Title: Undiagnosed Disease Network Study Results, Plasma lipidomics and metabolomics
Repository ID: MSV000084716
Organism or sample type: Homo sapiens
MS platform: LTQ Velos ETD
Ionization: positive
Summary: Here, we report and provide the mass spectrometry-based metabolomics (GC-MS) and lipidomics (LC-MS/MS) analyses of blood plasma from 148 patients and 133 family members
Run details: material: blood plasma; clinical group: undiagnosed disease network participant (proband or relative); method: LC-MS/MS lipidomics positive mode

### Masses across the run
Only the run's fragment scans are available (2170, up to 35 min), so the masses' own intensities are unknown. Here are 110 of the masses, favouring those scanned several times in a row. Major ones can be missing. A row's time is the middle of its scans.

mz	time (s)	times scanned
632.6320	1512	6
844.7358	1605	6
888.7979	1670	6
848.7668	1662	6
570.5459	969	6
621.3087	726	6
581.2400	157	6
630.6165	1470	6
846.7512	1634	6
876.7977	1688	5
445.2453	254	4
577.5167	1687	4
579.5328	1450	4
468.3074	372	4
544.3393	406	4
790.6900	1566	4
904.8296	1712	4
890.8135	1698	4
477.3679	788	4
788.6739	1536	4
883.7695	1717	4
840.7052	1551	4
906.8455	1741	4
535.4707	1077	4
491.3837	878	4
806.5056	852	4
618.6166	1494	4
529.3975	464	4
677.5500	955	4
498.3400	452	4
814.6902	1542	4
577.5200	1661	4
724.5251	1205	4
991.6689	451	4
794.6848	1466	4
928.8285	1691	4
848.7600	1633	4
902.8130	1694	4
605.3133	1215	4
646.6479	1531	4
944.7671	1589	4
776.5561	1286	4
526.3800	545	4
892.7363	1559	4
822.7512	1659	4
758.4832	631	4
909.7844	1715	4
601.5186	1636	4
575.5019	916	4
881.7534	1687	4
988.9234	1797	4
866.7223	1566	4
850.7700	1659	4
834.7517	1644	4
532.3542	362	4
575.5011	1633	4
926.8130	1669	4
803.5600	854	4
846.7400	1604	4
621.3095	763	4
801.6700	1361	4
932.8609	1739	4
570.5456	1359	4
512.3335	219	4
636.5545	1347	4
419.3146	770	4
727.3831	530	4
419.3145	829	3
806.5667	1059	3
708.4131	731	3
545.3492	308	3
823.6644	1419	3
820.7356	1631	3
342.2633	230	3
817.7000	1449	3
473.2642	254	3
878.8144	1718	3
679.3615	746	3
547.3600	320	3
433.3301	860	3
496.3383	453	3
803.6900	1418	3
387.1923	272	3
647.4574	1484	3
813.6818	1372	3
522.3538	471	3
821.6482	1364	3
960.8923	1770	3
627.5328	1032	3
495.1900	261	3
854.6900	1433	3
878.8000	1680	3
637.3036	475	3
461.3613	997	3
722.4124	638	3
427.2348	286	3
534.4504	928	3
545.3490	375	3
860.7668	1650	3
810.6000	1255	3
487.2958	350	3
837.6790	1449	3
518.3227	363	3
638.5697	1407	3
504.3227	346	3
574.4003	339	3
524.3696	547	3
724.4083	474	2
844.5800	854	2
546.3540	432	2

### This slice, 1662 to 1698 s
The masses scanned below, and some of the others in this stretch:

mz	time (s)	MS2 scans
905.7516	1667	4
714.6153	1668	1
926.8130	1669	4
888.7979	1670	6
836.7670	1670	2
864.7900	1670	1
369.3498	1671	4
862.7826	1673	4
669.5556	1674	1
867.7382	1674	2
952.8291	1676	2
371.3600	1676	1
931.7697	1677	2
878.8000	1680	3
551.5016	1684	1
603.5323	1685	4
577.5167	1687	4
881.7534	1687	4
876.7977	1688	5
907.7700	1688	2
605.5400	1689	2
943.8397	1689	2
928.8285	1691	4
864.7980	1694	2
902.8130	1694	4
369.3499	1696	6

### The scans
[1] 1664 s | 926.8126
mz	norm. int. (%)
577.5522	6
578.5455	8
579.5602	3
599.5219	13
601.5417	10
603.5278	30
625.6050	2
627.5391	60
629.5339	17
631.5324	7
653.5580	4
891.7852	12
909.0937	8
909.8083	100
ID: The ion is C59H108NO6+. This scan alone may not settle the call.

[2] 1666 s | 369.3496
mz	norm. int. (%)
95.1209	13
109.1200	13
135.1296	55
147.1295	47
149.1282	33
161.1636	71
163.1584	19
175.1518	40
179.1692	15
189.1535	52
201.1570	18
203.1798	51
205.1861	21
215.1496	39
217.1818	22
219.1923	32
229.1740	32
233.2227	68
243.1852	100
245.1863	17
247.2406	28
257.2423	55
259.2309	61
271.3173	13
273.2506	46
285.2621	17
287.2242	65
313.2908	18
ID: The ion is C27H45+. This scan alone may not settle the call. Much of the strong signal is not assigned to this ion.

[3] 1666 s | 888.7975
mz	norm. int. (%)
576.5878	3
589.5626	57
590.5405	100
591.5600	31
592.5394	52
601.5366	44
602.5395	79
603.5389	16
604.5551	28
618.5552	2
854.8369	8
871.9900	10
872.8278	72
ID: Tentative composition C56H106NO6+.

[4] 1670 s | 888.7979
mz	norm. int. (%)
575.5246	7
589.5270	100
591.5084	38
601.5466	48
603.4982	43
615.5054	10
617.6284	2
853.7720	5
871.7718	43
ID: Mass differences fit NH3 to 871.7718. Tentative composition C56H106NO6+.

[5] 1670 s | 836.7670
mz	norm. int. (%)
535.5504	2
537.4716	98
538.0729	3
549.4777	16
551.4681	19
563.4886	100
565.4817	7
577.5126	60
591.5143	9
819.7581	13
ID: Tentative composition C52H102NO6+. This scan alone may not settle the call.

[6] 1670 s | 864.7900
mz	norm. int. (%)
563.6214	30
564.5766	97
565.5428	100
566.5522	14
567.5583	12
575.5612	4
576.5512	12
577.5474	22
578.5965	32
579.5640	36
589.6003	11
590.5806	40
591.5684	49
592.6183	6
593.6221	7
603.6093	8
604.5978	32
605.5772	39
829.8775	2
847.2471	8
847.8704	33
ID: Tentative composition C54H104NO6+. What was isolated is the M+2 isotope of that ion.

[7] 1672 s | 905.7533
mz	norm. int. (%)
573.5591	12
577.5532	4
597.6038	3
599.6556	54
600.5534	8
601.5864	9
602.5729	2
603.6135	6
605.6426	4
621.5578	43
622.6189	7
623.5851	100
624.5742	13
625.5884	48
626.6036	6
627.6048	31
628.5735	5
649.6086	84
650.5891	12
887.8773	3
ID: The ion is C57H102NaO6+. Class: Glycerolipids. This scan alone may not settle the call.

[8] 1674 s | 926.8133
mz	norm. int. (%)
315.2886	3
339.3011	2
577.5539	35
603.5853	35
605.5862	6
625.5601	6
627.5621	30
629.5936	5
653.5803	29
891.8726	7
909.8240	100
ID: Fragments: 605.5862 C40H77O3+, 603.5853 C44H75+, 577.5539 C38H73O3+. Tentative composition C59H108NO6+.

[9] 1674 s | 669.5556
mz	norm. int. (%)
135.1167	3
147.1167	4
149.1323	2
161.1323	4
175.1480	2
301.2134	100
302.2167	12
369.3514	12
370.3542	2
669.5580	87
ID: Assigned product ions: 369.3514 C27H45+, 301.2134 C18H30NaO2+, 161.1323 C12H17+. A weak lead: CE 18:3, C45H74O2, [M+Na]+.

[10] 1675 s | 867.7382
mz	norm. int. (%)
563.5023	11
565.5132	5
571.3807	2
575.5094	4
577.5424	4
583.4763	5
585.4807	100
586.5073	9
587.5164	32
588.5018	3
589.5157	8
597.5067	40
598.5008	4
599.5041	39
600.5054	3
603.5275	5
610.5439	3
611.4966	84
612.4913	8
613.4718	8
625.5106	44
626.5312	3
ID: The ion is C54H100NaO6+. This scan alone may not settle the call.

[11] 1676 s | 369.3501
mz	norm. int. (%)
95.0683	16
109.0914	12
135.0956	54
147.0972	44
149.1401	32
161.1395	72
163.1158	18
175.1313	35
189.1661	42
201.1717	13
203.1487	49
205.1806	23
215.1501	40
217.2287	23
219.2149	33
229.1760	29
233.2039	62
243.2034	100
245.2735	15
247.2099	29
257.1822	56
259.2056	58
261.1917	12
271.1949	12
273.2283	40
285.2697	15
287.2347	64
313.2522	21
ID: Tentative composition C27H45+. This scan alone may not settle the call. Much of the strong signal is not assigned to this ion.

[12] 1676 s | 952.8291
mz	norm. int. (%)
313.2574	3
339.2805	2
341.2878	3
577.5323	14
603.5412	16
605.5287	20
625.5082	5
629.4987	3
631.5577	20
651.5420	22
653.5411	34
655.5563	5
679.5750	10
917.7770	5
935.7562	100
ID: The ion is C61H110NO6+. This scan alone may not settle the call.

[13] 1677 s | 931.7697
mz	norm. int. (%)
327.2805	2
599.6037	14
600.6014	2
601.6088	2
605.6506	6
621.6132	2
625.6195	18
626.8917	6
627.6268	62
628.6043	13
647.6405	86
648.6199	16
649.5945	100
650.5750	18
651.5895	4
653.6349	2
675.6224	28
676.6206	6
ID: The ion is C59H104NaO6+. This scan alone may not settle the call.

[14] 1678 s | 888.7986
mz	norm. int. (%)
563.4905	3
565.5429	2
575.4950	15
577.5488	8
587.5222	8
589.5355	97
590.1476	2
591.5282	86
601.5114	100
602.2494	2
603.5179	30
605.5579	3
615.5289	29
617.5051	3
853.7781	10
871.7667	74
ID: The ion is C56H106NO6+. This scan alone may not settle the call.

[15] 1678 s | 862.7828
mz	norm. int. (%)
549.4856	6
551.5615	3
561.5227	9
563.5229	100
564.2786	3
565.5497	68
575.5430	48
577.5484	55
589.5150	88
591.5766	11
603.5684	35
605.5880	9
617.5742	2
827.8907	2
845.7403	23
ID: Fragment formulas: 603.5684 C40H75O3+, 561.5227 C37H69O3+. Tentative composition C54H104NO6+.

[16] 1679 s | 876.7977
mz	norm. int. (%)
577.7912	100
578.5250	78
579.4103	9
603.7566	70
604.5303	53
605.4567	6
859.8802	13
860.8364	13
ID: The ion is C55H106NO6+. This scan alone may not settle the call.

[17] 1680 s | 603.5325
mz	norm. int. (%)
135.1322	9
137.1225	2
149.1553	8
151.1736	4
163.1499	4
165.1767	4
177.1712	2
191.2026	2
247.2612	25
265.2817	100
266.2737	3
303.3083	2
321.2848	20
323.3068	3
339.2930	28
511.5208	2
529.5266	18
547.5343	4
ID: Tentative composition C39H71O4+. Much of the strong signal is not assigned to this ion.

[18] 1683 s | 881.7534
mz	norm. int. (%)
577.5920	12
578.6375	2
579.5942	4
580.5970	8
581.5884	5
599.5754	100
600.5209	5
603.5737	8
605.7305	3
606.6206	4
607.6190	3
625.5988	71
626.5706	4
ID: C55H102NaO6+; most likely C55H102O6 as [M+Na]+. No structure assigned. Class: Glycerolipids. This scan alone may not settle the call.

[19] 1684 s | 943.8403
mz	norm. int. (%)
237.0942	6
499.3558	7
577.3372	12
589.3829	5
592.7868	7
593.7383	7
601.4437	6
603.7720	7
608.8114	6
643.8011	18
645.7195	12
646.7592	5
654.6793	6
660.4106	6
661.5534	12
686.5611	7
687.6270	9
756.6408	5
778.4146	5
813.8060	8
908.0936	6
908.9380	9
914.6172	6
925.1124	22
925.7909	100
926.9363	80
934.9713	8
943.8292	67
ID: Tentative composition C59H111N2O6+. Another ion of the same compound would help confirm this. Much of the strong signal is not assigned to this ion.

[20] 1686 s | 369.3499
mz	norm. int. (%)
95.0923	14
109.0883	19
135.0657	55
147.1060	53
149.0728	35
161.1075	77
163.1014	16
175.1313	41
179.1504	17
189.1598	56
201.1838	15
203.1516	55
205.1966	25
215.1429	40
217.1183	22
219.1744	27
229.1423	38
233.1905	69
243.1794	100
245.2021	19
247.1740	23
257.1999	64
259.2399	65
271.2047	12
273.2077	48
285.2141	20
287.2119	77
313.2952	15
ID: Tentative composition C27H45+. This scan alone may not settle the call. Much of the strong signal is not assigned to this ion.

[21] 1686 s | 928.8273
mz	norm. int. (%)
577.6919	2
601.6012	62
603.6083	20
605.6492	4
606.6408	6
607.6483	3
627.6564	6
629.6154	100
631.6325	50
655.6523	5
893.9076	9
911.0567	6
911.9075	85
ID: The ion is C59H110NO6+. This scan alone may not settle the call.

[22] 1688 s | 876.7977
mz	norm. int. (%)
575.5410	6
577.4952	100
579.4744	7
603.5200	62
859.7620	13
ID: Appears at about the same time as scan 18, and together they fit one molecule, C55H102O6, as [M+Na]+ there and [M+NH4]+ here. So this ion is probably C55H106NO6+.

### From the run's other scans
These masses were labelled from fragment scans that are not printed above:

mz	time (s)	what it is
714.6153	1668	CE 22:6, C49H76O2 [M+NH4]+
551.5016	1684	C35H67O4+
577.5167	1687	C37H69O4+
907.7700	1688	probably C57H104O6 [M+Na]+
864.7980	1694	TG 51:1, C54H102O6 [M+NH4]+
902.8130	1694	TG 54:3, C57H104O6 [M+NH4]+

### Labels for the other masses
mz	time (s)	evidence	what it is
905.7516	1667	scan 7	probably C57H102NaO6+
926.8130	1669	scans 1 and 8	probably C59H108NO6+
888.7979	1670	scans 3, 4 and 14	tentatively C56H106NO6+
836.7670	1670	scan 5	tentatively C52H102NO6+
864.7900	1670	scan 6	perhaps an isotope peak of C54H104NO6+
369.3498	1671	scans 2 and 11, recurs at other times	probably C27H45+ (the spectrum may be mixed) (perhaps background, or a peak's tail)
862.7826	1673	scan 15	tentatively C54H104NO6+
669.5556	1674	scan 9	tentatively CE 18:3, C45H74O2 [M+Na]+
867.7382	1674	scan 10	probably C54H100NaO6+
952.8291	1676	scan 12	probably C61H110NO6+
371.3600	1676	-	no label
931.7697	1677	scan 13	probably C59H104NaO6+
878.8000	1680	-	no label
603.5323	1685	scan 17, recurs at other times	tentatively C39H71O4+ (the spectrum may be mixed) (perhaps background, or a peak's tail)
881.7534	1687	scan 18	probably C55H102O6 [M+Na]+
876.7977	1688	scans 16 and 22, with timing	probably [M+NH4]+ of the molecule that gives 881.7534 (C55H102O6)
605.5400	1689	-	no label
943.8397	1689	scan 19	tentatively C59H111N2O6+ (the spectrum may be mixed)
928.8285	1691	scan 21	probably C59H110NO6+
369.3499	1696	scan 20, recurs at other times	tentatively C27H45+ (the spectrum may be mixed) (perhaps background, or a peak's tail)

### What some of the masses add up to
- At 1687 s, 2 masses probably come from one molecule, C55H102O6: 881.7534 [M+Na]+ and 876.7977 [M+NH4]+.